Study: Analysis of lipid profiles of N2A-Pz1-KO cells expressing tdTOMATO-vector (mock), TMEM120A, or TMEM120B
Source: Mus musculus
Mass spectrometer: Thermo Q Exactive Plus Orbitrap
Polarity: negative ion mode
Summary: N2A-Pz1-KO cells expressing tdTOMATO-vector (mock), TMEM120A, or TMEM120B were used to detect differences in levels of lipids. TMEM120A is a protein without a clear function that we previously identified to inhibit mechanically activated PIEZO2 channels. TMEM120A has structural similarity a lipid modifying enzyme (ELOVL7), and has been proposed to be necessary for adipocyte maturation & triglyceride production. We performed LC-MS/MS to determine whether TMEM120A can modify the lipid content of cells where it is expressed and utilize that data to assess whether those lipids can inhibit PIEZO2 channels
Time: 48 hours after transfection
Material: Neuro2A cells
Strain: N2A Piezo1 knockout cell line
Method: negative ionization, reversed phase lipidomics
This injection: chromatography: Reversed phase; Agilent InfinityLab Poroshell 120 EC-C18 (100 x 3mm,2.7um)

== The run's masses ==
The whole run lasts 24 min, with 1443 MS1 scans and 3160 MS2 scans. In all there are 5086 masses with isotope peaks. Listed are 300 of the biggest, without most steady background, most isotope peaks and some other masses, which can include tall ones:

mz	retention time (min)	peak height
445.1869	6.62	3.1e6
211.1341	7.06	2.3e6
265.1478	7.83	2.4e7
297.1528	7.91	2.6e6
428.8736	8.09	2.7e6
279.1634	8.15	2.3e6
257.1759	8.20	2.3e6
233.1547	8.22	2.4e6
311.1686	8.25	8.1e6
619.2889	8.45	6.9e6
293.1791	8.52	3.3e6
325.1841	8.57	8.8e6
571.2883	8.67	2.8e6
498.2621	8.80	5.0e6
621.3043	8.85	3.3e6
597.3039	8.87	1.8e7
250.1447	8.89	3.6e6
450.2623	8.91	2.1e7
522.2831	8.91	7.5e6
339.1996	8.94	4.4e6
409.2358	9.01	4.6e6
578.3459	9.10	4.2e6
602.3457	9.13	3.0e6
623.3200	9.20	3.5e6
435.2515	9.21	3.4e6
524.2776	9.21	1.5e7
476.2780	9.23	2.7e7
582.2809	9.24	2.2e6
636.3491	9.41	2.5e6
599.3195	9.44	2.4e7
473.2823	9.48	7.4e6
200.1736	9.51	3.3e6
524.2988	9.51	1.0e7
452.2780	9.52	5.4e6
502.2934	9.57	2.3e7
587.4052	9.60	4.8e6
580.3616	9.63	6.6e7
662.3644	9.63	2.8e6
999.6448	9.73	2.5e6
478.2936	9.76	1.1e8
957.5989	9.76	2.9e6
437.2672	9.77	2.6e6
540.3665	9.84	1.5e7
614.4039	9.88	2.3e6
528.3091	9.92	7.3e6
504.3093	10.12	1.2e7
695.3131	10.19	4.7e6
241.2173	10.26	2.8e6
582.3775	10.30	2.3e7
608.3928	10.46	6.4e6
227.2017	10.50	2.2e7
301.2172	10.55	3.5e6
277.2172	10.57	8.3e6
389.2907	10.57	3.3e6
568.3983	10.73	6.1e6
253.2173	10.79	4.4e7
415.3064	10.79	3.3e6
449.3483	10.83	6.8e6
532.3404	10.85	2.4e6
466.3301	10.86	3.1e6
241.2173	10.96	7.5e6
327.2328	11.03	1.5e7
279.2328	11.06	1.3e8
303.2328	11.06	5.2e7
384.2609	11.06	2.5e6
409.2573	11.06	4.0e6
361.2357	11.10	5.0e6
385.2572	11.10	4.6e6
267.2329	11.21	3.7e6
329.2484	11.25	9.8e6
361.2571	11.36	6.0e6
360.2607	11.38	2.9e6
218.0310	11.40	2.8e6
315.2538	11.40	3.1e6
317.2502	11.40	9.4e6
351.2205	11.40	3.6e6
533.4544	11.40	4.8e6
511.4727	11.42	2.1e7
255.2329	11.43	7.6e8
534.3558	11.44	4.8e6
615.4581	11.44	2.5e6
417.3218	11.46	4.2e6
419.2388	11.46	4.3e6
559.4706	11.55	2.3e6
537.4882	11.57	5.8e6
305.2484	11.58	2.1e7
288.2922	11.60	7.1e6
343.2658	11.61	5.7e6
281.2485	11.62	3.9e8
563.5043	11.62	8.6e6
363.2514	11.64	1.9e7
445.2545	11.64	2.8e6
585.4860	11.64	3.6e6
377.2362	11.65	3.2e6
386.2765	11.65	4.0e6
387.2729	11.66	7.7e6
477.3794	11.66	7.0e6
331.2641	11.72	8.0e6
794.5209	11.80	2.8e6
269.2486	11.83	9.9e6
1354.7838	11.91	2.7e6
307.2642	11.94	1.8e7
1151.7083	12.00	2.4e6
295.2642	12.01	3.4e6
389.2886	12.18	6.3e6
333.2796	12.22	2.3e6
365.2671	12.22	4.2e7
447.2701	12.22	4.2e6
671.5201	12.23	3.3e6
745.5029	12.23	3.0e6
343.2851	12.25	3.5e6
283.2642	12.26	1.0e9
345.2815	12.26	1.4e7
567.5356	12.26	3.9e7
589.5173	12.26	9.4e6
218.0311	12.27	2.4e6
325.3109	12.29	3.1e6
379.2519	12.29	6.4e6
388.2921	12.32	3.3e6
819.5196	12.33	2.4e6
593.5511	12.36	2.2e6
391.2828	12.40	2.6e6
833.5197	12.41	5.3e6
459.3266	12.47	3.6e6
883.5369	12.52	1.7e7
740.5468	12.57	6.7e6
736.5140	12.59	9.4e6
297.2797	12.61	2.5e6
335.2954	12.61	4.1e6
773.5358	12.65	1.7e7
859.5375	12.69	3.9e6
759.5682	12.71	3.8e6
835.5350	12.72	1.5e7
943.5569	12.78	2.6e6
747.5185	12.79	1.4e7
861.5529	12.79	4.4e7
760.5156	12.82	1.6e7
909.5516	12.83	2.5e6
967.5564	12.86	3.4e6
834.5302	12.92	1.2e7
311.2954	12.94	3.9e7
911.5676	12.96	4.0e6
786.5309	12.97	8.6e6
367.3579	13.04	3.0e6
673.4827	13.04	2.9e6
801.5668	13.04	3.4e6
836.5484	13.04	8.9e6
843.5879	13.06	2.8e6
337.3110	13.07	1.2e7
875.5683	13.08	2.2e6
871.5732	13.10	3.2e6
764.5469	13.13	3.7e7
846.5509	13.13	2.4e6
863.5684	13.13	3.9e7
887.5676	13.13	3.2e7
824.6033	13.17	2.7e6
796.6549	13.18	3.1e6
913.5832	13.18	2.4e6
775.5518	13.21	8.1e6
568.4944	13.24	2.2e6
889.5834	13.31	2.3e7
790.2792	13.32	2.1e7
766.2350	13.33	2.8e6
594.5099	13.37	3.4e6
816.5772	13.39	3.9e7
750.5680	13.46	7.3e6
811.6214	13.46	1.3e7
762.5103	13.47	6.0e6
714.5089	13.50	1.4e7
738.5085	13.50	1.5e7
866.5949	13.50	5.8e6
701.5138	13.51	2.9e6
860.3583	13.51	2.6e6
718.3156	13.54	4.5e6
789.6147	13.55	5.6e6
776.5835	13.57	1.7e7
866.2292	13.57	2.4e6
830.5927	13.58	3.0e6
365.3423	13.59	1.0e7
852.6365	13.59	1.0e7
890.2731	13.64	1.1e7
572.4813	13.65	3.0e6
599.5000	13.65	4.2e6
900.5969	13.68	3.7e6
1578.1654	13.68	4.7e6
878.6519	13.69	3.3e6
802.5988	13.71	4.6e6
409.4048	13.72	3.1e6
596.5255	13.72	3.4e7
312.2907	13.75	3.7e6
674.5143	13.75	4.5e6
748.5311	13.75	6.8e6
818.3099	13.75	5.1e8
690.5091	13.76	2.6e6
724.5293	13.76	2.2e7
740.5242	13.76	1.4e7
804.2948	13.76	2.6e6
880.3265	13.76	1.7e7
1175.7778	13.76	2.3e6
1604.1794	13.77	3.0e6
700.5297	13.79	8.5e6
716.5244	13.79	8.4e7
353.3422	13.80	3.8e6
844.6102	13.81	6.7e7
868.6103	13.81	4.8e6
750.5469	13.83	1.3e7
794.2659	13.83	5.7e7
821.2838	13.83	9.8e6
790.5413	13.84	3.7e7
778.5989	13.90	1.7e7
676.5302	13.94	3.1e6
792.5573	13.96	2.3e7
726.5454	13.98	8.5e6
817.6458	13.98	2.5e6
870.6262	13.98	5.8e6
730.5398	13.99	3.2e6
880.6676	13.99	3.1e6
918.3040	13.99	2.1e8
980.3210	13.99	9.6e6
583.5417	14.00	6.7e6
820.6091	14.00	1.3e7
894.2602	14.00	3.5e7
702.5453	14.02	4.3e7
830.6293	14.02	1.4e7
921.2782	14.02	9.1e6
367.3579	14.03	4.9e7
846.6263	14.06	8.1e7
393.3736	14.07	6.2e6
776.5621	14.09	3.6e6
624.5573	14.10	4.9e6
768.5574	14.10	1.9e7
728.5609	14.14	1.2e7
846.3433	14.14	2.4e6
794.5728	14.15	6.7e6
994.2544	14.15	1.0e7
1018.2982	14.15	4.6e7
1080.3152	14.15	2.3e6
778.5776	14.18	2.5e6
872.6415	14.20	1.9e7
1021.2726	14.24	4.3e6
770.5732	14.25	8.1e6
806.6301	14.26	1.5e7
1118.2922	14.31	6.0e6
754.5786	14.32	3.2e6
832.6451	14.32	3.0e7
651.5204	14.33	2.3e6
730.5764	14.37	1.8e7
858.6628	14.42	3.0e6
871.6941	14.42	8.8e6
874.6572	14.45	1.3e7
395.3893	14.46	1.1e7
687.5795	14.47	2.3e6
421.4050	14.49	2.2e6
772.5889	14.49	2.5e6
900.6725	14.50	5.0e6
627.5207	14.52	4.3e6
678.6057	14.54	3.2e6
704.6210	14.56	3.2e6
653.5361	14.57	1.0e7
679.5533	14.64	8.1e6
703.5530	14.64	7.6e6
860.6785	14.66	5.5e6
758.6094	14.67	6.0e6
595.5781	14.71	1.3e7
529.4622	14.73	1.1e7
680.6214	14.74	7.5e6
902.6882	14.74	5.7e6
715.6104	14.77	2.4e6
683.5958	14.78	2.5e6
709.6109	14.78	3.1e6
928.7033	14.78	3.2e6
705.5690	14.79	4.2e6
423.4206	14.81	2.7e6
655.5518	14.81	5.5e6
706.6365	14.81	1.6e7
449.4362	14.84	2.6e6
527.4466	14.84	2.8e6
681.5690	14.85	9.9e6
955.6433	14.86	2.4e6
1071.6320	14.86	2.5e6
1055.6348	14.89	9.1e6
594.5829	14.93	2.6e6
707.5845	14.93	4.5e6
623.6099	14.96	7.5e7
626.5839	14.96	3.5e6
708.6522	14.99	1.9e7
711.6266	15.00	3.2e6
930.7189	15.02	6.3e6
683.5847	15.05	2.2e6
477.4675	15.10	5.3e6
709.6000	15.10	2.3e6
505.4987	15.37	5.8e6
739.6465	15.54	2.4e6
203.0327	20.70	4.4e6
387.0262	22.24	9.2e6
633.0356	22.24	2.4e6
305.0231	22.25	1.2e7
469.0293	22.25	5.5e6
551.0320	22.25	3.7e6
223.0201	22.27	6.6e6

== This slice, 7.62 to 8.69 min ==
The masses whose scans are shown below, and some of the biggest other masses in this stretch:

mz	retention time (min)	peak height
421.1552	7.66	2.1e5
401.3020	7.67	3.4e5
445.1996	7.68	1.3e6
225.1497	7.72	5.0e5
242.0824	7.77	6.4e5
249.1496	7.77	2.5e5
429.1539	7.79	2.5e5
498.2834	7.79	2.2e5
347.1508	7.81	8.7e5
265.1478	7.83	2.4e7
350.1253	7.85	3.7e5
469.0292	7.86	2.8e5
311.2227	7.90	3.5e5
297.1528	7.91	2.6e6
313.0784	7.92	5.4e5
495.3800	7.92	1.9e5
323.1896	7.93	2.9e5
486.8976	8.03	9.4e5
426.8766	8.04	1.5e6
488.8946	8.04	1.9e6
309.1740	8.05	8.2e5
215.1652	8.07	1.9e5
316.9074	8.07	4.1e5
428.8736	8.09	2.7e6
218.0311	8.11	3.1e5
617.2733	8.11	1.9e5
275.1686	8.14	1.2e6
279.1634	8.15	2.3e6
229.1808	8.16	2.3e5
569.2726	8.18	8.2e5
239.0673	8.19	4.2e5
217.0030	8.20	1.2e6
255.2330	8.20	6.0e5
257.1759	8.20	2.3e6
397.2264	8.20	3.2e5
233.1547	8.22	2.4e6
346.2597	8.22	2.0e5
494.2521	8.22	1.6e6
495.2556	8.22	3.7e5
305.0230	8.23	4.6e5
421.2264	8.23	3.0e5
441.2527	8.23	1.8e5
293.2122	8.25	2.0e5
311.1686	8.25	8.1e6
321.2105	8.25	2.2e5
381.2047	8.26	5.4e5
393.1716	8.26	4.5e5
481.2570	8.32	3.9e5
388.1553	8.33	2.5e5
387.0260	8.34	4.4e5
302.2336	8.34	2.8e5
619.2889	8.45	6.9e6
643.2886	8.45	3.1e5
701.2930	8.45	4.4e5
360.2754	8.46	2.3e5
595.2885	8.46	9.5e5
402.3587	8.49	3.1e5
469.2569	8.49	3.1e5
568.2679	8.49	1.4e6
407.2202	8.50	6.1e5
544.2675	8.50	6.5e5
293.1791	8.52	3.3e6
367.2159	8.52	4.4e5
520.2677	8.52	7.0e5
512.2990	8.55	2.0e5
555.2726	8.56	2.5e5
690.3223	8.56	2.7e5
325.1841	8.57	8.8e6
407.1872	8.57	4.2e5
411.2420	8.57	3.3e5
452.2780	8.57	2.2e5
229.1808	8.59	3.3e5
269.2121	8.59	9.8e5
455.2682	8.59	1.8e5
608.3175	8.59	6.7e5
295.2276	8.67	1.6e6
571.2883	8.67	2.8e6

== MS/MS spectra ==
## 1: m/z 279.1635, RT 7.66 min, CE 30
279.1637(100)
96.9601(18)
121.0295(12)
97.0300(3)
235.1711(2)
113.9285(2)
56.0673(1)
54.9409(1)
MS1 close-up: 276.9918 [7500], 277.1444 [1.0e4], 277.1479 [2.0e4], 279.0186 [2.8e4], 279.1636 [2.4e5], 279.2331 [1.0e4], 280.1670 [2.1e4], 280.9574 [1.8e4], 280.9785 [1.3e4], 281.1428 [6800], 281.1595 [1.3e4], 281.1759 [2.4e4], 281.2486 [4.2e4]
Likely formula C13H28O4S ([M-H]-, ion C13H27O4S-). Class: Organic sulfuric acids and derivatives.
Peaks:
- 96.9601 HO4S- (C13H26 lost)
- 97.0300 C5H5O2-
- 279.1637 C13H27O4S- (precursor)
Ranked candidates for C13H28O4S [M-H]-:
- tridecyl hydrogen sulfate, CCCCCCCCCCCCCOS(=O)(=O)O 0.14
- something else 0.86

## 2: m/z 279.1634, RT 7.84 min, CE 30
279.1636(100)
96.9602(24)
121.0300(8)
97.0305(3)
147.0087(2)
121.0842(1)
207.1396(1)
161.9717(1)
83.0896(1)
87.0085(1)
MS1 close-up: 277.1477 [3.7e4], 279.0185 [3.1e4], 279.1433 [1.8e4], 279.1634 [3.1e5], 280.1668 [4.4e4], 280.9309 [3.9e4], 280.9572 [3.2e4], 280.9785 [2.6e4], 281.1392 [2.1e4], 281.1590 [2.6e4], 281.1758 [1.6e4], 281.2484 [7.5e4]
Likely formula C13H28O4S ([M-H]-, ion C13H27O4S-). Class: Organic sulfuric acids and derivatives.
Peaks:
- 87.0085 C3H3O3-
- 96.9602 HO4S- (C13H26 lost)
- 97.0305 C5H5O2-
- 207.1396 C13H19O2-
- 279.1636 C13H27O4S- (precursor)
Ranked candidates for C13H28O4S [M-H]-:
- tridecyl hydrogen sulfate, CCCCCCCCCCCCCOS(=O)(=O)O 0.14
- something else 0.86

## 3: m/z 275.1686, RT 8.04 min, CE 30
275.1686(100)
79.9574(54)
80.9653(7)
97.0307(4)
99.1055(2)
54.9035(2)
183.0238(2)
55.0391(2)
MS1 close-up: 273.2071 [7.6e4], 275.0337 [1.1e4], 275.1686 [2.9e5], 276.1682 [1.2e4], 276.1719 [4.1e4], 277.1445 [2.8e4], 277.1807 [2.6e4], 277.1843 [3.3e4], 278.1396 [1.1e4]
Tentatively tetradec-1-ene-1-sulfonic acid, CCCCCCCCCCCCC=CS(=O)(=O)O or a related isomer (C14H28O3S, [M-H]-). Class: Organic sulfonic acids and derivatives. This scan alone may not settle the call.
Peaks:
- 80.9653 HO3S- (C14H26 lost)
- 97.0307 C5H5O2-
- 275.1686 C14H27O3S- (precursor)
Ranked candidates for C14H28O3S [M-H]-:
- tetradec-1-ene-1-sulfonic acid, CCCCCCCCCCCCC=CS(=O)(=O)O 0.40
- something else 0.60

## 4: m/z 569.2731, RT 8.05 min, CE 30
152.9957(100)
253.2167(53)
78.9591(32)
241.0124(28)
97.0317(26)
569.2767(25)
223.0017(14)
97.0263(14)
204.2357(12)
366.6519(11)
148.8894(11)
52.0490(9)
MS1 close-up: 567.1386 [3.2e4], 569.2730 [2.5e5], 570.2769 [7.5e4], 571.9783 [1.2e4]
Lipid: LPI 16:1 (C25H47O12P, [M-H]-).
Peaks:
- 78.9591 O3P-
- 152.9957 C3H6O5P-
- 223.0017 C6H8O7P-
- 253.2167 C16H29O2-
- 569.2767 C25H46O12P- (precursor)

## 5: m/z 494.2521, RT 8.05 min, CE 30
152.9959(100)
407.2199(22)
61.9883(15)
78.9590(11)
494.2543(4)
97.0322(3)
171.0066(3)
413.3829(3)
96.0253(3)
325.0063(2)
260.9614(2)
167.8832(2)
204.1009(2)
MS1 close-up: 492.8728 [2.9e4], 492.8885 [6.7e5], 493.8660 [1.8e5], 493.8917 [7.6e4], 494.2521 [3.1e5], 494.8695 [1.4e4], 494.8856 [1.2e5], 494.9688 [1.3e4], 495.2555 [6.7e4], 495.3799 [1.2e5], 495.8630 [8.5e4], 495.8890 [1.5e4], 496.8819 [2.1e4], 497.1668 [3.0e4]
Composition C22H41NO9P-; not identified further. Class: Glycerophospholipids.
Peaks:
- 78.9590 O3P-
- 152.9959 C3H6O5P-
- 407.2199 C19H36O7P- (C3H5NO2 lost)
- 494.2543 C22H41NO9P- (precursor)

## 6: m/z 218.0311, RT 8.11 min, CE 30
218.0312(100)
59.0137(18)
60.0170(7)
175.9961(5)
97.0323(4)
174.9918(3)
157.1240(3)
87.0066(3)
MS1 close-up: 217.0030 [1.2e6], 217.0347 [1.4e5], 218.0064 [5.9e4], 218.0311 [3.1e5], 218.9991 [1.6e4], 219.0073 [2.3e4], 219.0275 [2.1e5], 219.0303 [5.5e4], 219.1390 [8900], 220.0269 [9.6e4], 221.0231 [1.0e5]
Fragments with one fitting formula: 59.0137 C2H3O2-.

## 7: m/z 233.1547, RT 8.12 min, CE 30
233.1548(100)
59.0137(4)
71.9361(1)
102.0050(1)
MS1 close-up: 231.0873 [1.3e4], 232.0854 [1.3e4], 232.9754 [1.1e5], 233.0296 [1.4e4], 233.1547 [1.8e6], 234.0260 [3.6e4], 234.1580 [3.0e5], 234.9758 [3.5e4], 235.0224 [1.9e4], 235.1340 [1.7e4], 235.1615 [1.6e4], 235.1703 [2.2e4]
Composition C15H21O2-; not identified further. May be an in-source fragment.
Peaks:
- 59.0137 C2H3O2- (C13H18 lost)
- 233.1548 C15H21O2- (precursor)

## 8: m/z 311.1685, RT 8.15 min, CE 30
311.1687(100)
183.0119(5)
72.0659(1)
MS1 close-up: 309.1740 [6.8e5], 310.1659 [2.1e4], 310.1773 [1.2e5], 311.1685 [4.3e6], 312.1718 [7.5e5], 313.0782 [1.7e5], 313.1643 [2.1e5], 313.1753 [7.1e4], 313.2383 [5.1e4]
Likely formula C17H28O3S ([M-H]-, ion C17H27O3S-). Class: Benzene and substituted derivatives. This scan alone may not settle the call.
Peaks:
- 183.0119 C8H7O3S- (C9H20 lost)
- 311.1687 C17H27O3S- (precursor)
Ranked candidates for C17H28O3S [M-H]-:
- 4-undecan-2-ylbenzenesulfonic acid, CCCCCCCCCC(C)c1ccc(S(=O)(=O)O)cc1 0.12
- 4-undecan-3-ylbenzenesulfonic acid, CCCCCCCCC(CC)c1ccc(S(=O)(=O)O)cc1 0.04
- C11-LAS, CCCCCCC(CCCC)c1ccc(S(=O)(=O)O)cc1 0.04
- something else 0.80

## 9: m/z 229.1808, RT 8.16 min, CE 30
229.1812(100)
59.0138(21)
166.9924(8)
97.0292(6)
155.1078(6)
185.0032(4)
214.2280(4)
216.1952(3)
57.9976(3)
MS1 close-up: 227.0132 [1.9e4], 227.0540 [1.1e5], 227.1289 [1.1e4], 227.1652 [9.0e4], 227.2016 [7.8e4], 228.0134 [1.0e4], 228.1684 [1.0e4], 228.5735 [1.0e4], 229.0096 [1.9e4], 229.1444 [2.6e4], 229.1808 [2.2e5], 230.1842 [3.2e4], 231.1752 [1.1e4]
Ion formula probably C13H25O3-.
Peaks:
- 59.0138 C2H3O2- (C11H22O lost)
- 97.0292 C5H5O2-
- 155.1078 C9H15O2- (C4H10O lost)
- 229.1812 C13H25O3- (precursor)

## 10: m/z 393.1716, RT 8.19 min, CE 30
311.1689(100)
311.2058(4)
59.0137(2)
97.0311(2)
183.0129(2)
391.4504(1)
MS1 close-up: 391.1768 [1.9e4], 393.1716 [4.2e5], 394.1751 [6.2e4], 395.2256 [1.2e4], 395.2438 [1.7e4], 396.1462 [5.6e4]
Elutes with scan 8, and the two masses fit one molecule, C17H28O3S, as [M-H]- there and [M-H+CH3COONa]- here. The ion is then C19H30NaO5S-.
Peaks:
- 311.1689 C17H27O3S- (C2H3NaO2 lost)

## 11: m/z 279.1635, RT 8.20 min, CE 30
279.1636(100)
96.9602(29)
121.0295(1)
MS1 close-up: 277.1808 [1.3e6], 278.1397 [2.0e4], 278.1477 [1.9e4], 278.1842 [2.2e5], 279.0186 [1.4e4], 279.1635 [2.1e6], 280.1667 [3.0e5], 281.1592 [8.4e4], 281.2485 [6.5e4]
Likely formula C13H28O4S ([M-H]-, ion C13H27O4S-). Class: Organic sulfuric acids and derivatives.
Peaks:
- 96.9602 HO4S- (C13H26 lost)
- 279.1636 C13H27O4S- (precursor)
Ranked candidates for C13H28O4S [M-H]-:
- tridecyl hydrogen sulfate, CCCCCCCCCCCCCOS(=O)(=O)O 0.14
- something else 0.86

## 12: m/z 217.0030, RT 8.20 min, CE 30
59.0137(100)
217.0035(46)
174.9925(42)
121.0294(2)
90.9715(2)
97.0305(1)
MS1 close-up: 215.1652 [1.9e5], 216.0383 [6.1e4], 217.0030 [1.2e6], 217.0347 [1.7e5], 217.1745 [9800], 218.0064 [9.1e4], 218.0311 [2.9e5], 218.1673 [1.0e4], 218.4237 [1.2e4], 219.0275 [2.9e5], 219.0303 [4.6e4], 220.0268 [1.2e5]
Ranked ion formulas (unconfirmed): C6H6N2O5P- 0.14. Precursor loses C2H2O to 174.9925. Fragments with one fitting formula: 59.0137 C2H3O2-.

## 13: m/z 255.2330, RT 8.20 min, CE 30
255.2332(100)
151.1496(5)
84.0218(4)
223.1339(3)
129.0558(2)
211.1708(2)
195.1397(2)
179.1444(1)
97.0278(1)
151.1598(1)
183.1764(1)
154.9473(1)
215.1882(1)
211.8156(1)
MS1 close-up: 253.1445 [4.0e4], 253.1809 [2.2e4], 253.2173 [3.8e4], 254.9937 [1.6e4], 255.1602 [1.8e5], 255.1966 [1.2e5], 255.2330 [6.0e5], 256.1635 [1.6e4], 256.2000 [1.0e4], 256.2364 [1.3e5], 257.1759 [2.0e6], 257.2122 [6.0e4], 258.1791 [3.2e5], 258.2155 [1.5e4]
Likely formula C16H32O2 ([M-H]-, ion C16H31O2-).

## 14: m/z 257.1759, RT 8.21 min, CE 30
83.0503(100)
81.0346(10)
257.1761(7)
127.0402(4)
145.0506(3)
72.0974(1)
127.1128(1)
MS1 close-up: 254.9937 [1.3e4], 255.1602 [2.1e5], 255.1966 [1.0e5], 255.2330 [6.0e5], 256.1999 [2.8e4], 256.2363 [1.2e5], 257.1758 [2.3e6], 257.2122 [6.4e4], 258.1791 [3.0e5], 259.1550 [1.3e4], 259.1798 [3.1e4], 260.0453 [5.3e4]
Likely formula C14H26O4 ([M-H]-, ion C14H25O4-).
Peaks:
- 81.0346 C5H5O- (C9H20O3 lost)
- 83.0503 C5H7O- (C9H18O3 lost)
- 127.0402 C6H7O3- (C8H18O lost)
- 257.1761 C14H25O4- (precursor)

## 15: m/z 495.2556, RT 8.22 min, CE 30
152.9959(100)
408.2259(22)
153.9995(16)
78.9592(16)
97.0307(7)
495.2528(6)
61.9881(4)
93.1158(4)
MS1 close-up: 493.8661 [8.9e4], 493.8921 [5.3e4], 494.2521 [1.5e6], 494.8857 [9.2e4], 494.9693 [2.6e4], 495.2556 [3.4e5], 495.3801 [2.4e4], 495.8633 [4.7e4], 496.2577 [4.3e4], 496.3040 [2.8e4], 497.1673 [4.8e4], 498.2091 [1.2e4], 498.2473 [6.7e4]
Likely the lipid LPS 16:1 (C22H42NO9P, [M-H]-). The selected precursor is its M+1 isotope peak.

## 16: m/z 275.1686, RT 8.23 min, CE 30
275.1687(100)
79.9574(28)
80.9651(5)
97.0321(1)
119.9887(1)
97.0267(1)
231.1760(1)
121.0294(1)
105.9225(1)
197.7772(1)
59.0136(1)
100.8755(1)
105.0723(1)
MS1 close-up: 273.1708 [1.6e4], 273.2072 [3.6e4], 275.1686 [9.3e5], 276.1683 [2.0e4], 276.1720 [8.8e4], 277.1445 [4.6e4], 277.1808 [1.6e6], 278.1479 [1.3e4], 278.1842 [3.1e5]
Likely formula C14H28O3S ([M-H]-, ion C14H27O3S-). Class: Organic sulfonic acids and derivatives.
Peaks:
- 80.9651 HO3S- (C14H26 lost)
- 275.1687 C14H27O3S- (precursor)
Ranked candidates for C14H28O3S [M-H]-:
- tetradec-1-ene-1-sulfonic acid, CCCCCCCCCCCCC=CS(=O)(=O)O 0.44
- something else 0.56

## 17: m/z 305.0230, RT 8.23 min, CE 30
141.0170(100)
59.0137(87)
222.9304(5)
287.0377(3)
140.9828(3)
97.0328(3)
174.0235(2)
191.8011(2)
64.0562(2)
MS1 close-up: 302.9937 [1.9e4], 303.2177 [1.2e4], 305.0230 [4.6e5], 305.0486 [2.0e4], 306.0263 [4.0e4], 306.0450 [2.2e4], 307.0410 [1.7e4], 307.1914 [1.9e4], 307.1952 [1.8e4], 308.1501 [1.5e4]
Probably not a sample metabolite as such: salt cluster ion, C8H12O8Na3-.

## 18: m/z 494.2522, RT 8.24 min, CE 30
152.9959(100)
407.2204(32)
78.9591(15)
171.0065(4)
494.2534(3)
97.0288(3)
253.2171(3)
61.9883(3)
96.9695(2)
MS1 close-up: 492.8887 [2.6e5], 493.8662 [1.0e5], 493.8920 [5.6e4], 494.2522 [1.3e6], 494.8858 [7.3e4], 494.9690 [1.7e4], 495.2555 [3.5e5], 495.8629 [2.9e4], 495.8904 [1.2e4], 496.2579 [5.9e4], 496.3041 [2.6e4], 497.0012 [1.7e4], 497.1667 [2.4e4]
Lipid LPS 16:1 (C22H42NO9P, [M-H]-); chains and positions are not fixed.
Peaks:
- 78.9591 O3P-
- 152.9959 C3H6O5P-
- 407.2204 C19H36O7P- (C3H5NO2 lost)
- 494.2534 C22H41NO9P- (precursor)

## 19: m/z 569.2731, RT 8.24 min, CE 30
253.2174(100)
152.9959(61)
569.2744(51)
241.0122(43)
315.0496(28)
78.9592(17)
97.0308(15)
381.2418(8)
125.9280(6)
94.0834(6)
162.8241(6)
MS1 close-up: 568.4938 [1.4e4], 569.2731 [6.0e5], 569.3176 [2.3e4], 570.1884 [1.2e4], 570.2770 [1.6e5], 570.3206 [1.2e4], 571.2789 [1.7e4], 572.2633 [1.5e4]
Lipid: LPI 16:1 (C25H47O12P, [M-H]-). Double-bond position and branching are not determined.
Peaks:
- 78.9592 O3P-
- 152.9959 C3H6O5P-
- 241.0122 C6H10O8P-
- 253.2174 C16H29O2-
- 315.0496 C9H16O10P-
- 381.2418 C18H38O6P- (C7H8O6 lost)
- 569.2744 C25H46O12P- (precursor)

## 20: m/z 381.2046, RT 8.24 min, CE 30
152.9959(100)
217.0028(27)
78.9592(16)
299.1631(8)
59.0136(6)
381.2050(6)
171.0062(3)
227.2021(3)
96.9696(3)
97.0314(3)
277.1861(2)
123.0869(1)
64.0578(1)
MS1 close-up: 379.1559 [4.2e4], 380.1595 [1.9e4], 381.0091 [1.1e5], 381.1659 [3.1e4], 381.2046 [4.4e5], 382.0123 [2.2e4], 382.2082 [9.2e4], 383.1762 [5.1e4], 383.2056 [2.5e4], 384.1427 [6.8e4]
A weak lead: LPA 14:0, C17H35O7P, [M-H]-.
Peaks:
- 59.0136 C2H3O2-
- 78.9592 O3P-
- 152.9959 C3H6O5P-
- 299.1631 C12H28O6P- (C5H6O lost)
- 381.2050 C17H34O7P- (precursor)

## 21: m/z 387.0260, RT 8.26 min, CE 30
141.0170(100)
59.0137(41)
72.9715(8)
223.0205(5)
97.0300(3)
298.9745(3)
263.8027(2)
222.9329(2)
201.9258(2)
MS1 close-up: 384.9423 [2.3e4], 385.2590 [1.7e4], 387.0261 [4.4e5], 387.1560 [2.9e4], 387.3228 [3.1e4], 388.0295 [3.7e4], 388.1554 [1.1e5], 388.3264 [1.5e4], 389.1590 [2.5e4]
Probably not a sample metabolite as such: salt cluster ion, C10H15O10Na4-.

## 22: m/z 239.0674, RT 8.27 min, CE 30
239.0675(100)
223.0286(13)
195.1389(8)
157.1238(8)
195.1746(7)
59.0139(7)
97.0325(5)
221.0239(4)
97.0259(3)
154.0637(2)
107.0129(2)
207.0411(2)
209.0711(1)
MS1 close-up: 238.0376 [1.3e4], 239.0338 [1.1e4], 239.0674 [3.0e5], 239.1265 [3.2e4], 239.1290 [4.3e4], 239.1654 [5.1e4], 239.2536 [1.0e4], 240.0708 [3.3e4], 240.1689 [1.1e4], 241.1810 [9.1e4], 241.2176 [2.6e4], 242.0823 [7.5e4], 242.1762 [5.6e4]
Precursor loses CH4O to 207.0411. Fragments with one fitting formula: 59.0139 C2H3O2-.

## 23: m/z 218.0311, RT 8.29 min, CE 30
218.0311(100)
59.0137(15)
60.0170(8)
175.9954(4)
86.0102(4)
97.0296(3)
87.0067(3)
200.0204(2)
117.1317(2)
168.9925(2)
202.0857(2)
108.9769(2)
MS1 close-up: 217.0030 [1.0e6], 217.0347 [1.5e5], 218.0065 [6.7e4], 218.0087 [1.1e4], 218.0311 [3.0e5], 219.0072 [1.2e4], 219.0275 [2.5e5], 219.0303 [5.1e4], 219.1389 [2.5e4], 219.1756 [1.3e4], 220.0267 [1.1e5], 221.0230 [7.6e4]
Precursor loses H2O to 200.0204. Fragments with one fitting formula: 59.0137 C2H3O2-.

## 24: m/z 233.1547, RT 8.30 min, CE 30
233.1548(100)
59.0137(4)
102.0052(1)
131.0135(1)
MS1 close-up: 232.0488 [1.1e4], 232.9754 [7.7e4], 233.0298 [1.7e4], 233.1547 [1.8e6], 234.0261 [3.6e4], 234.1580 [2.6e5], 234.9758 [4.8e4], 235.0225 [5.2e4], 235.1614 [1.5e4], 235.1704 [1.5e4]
Composition C15H21O2-; not identified further.
Peaks:
- 59.0137 C2H3O2- (C13H18 lost)
- 233.1548 C15H21O2- (precursor)

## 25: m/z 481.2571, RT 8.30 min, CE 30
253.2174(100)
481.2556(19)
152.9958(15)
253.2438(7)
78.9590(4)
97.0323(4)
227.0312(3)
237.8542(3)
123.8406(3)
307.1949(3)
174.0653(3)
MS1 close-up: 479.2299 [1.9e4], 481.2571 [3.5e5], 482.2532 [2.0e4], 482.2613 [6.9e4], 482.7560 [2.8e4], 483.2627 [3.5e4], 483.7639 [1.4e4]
Lipid: LPG 16:1 (C22H43O9P, [M-H]-). The chain is known only by its carbons and double bonds.
Peaks:
- 152.9958 C3H6O5P-
- 253.2174 C16H29O2-
- 481.2556 C22H42O9P- (precursor)

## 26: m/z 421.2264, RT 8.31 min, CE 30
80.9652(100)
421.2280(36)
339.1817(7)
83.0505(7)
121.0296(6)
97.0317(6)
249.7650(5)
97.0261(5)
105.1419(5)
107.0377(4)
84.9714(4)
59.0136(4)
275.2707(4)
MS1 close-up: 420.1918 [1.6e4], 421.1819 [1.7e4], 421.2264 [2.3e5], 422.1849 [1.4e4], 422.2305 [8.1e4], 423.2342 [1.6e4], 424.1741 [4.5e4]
Likely formula C20H38O7S ([M-H]-, ion C20H37O7S-).
Peaks:
- 59.0136 C2H3O2-
- 80.9652 HO3S-
- 83.0505 C5H7O-
- 121.0296 C7H5O2-
- 339.1817 C18H27O6-
- 421.2280 C20H37O7S- (precursor)
Ranked candidates for C20H38O7S [M-H]-:
- Docusate, CCCCC(CC)COC(=O)CC(C(=O)OCC(CC)CCCC)S(=O)(=O)O 0.34
- 1,4-dioctoxy-1,4-dioxobutane-2-sulfonic acid, CCCCCCCCOC(=O)CC(C(=O)OCCCCCCCC)S(=O)(=O)O 0.08
- something else 0.58

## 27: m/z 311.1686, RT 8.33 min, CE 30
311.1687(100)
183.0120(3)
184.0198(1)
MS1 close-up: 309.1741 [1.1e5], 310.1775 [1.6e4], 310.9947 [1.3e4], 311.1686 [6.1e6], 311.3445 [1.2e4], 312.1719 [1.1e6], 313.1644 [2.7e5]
Likely formula C17H28O3S ([M-H]-, ion C17H27O3S-). Class: Benzene and substituted derivatives.
Peaks:
- 183.0120 C8H7O3S- (C9H20 lost)
- 184.0198 C8H8O3S-•
- 311.1687 C17H27O3S- (precursor)
Ranked candidates for C17H28O3S [M-H]-:
- 4-undecan-2-ylbenzenesulfonic acid, CCCCCCCCCC(C)c1ccc(S(=O)(=O)O)cc1 0.14
- 4-undecan-3-ylbenzenesulfonic acid, CCCCCCCCC(CC)c1ccc(S(=O)(=O)O)cc1 0.05
- C11-LAS, CCCCCCC(CCCC)c1ccc(S(=O)(=O)O)cc1 0.04
- something else 0.77

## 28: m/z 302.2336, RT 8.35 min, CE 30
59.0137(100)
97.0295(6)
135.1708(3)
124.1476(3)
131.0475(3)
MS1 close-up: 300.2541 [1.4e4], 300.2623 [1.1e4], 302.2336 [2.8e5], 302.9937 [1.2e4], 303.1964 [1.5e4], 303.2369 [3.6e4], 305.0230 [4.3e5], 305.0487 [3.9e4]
Ion formula probably C16H32NO4-.
Peaks:
- 59.0137 C2H3O2-
- 97.0295 C5H5O2-

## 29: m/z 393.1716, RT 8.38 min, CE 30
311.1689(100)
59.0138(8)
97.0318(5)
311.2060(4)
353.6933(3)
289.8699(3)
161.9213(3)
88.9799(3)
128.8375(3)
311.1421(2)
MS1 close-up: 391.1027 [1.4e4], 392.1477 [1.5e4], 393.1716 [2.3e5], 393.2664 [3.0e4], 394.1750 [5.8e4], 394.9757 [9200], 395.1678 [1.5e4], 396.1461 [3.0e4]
This mass peaks at the same time as that of scan 8, and the two masses fit one molecule, C17H28O3S, as [M-H]- there and [M-H+CH3COONa]- here. So this ion is probably C19H30NaO5S-.
Peaks:
- 59.0138 C2H3O2-
- 311.1689 C17H27O3S- (C2H3NaO2 lost)

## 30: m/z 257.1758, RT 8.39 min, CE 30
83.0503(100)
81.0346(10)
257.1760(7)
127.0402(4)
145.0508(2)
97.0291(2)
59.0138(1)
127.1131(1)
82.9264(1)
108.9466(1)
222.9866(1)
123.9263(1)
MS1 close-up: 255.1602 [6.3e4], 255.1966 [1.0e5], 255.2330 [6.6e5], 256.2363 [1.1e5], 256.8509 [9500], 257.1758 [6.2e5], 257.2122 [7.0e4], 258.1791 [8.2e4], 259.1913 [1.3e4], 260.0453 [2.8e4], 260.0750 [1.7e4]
Likely formula C14H26O4 ([M-H]-, ion C14H25O4-).
Peaks:
- 81.0346 C5H5O- (C9H20O3 lost)
- 83.0503 C5H7O- (C9H18O3 lost)
- 257.1760 C14H25O4- (precursor)

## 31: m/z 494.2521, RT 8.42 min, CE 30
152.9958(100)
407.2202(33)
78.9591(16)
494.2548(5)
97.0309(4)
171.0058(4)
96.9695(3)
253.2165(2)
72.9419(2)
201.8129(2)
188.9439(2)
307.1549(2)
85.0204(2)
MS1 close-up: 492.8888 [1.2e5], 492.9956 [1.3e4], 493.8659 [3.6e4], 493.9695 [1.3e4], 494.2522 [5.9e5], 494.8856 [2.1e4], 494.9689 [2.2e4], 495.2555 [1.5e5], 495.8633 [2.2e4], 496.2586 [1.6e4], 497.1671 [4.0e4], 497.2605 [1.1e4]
Lipid LPS 16:1 (C22H42NO9P, [M-H]-); chains and positions are not fixed.
Peaks:
- 78.9591 O3P-
- 152.9958 C3H6O5P-
- 407.2202 C19H36O7P- (C3H5NO2 lost)
- 494.2548 C22H41NO9P- (precursor)

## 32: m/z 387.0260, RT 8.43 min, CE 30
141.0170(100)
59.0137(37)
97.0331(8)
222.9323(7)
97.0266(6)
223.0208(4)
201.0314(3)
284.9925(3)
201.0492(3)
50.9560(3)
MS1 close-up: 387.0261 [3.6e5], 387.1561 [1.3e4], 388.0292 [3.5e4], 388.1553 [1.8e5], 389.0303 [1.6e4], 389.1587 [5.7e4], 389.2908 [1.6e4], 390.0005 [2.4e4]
Probably not a sample metabolite as such: salt cluster ion, C10H15O10Na4-.

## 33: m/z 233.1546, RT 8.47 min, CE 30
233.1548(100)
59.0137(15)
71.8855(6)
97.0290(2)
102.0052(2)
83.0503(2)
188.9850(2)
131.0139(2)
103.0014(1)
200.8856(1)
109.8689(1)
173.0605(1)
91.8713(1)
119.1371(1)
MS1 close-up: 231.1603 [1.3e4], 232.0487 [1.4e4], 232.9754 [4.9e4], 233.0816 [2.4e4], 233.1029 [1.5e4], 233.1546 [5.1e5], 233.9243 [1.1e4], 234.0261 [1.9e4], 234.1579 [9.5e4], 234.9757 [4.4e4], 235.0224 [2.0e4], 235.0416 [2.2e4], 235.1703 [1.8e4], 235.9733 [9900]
Likely formula C15H22O2 ([M-H]-, ion C15H21O2-).
Peaks:
- 59.0137 C2H3O2- (C13H18 lost)
- 83.0503 C5H7O- (C10H14O lost)
- 97.0290 C5H5O2- (C10H16 lost)
- 233.1548 C15H21O2- (precursor)

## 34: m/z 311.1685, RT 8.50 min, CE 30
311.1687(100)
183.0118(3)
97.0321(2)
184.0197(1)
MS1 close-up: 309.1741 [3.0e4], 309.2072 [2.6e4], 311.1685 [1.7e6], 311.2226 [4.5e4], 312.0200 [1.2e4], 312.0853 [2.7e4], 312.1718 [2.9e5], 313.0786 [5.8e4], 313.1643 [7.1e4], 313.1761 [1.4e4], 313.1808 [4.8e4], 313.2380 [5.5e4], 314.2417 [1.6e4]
Tentatively 4-undecan-3-ylbenzenesulfonic acid, CCCCCCCCC(CC)c1ccc(S(=O)(=O)O)cc1 or a related isomer (C17H28O3S, [M-H]-). Class: Benzene and substituted derivatives.
Peaks:
- 183.0118 C8H7O3S- (C9H20 lost)
- 184.0197 C8H8O3S-•
- 311.1687 C17H27O3S- (precursor)
Ranked candidates for C17H28O3S [M-H]-:
- 4-undecan-3-ylbenzenesulfonic acid, CCCCCCCCC(CC)c1ccc(S(=O)(=O)O)cc1 0.07
- 4-undecan-2-ylbenzenesulfonic acid, CCCCCCCCCC(C)c1ccc(S(=O)(=O)O)cc1 0.06
- C11-LAS, CCCCCCC(CCCC)c1ccc(S(=O)(=O)O)cc1 0.03
- something else 0.84

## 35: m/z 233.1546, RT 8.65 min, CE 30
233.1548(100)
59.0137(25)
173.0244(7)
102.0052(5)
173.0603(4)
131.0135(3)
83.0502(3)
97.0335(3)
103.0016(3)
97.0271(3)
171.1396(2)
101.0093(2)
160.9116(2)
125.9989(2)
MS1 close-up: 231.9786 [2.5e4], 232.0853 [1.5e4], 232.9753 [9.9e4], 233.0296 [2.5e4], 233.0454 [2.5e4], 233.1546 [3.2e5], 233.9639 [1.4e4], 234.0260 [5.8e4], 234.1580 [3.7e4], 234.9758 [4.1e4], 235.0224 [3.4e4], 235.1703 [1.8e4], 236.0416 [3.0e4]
Composition C15H21O2-; not identified further.
Peaks:
- 59.0137 C2H3O2- (C13H18 lost)
- 83.0502 C5H7O- (C10H14O lost)
- 233.1548 C15H21O2- (precursor)

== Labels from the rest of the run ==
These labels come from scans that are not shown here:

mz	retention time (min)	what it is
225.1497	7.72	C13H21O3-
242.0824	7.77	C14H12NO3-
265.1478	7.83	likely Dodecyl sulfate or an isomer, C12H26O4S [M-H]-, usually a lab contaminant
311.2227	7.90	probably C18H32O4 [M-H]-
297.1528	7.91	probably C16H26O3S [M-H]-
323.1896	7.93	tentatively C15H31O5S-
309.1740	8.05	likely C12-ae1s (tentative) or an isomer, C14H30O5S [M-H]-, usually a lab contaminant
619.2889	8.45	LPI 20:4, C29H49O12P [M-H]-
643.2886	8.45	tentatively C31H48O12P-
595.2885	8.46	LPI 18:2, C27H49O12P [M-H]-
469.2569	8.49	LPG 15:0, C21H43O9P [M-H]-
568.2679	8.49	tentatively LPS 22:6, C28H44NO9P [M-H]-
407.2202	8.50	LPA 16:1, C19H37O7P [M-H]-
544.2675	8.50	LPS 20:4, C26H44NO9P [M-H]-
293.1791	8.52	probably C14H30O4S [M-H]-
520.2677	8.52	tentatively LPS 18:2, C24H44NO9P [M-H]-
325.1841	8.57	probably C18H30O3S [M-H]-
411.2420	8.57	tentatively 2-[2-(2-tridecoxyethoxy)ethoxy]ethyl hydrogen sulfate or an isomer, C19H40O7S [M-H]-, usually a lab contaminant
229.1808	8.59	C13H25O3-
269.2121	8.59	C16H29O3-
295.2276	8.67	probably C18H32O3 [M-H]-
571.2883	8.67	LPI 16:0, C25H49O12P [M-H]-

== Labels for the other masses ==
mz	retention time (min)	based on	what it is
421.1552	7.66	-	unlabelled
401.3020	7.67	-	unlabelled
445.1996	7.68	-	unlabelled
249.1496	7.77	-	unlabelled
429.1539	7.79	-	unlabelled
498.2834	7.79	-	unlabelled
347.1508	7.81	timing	probably [M-H+CH3COONa]- of the molecule that gives 265.1478 (likely Dodecyl sulfate or an isomer), usually a lab contaminant
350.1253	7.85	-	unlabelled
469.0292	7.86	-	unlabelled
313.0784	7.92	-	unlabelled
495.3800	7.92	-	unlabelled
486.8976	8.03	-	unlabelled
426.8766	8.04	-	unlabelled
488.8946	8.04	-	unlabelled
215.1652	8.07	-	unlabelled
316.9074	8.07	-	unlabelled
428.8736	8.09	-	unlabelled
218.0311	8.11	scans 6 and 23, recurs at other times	unlabelled (perhaps background, or a peak's tail)
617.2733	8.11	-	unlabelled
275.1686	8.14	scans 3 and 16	tentatively tetradec-1-ene-1-sulfonic acid or an isomer, C14H28O3S [M-H]-, usually a lab contaminant
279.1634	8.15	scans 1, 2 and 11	probably C13H28O4S [M-H]-
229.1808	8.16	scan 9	tentatively C13H25O3-
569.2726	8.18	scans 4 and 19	LPI 16:1, C25H47O12P [M-H]-
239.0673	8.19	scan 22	unlabelled
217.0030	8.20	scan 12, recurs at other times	unlabelled (perhaps background, or a peak's tail)
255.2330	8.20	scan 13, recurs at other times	probably C16H32O2 [M-H]- (perhaps background, or a peak's tail)
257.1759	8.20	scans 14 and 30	probably C14H26O4 [M-H]-
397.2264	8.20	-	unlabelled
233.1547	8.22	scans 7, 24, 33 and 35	probably C15H22O2 [M-H]-
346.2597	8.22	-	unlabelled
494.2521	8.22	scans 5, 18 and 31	LPS 16:1, C22H42NO9P [M-H]-
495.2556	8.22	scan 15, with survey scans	probably an isotope peak of 494.2521
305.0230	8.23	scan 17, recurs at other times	probably a salt cluster ion (perhaps background, or a peak's tail)
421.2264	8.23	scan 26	probably C20H38O7S [M-H]-
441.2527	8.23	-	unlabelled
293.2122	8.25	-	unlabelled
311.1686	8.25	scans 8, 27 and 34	tentatively 4-undecan-3-ylbenzenesulfonic acid or an isomer, C17H28O3S [M-H]-, usually a lab contaminant
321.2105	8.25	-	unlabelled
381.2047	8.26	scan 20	tentatively LPA 14:0, C17H35O7P [M-H]-
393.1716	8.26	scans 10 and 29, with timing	probably [M-H+CH3COONa]- of the molecule that gives 311.1686 (tentatively 4-undecan-3-ylbenzenesulfonic acid or an isomer), usually a lab contaminant
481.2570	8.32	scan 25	LPG 16:1, C22H43O9P [M-H]-
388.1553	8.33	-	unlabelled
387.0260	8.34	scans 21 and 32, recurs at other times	probably a salt cluster ion (perhaps background, or a peak's tail)
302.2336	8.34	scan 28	tentatively C16H32NO4-
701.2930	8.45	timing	probably [M-H+CH3COONa]- of the molecule that gives 619.2889 (LPI 20:4)
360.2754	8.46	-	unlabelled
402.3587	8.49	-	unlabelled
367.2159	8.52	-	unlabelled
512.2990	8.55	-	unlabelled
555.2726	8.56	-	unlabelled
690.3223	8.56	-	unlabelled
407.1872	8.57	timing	probably [M-H+CH3COONa]- of the molecule that gives 325.1841 (C18H30O3S)
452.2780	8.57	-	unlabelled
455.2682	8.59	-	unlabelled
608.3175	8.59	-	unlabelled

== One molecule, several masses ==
- At 7.83 min, 2 masses probably come from one molecule, likely Dodecyl sulfate or an isomer (C12H26O4S), usually a lab contaminant: 265.1478 [M-H]- and 347.1508 [M-H+CH3COONa]-.
- At 8.25 min, 2 masses probably come from one molecule, tentatively 4-undecan-3-ylbenzenesulfonic acid or an isomer (C17H28O3S), usually a lab contaminant: 311.1686 [M-H]- and 393.1716 [M-H+CH3COONa]-.
- At 8.45 min, 2 masses probably come from one molecule, LPI 20:4 (C29H49O12P): 619.2889 [M-H]- and 701.2930 [M-H+CH3COONa]-.
- At 8.57 min, 2 masses probably come from one molecule, C18H30O3S: 325.1841 [M-H]- and 407.1872 [M-H+CH3COONa]-.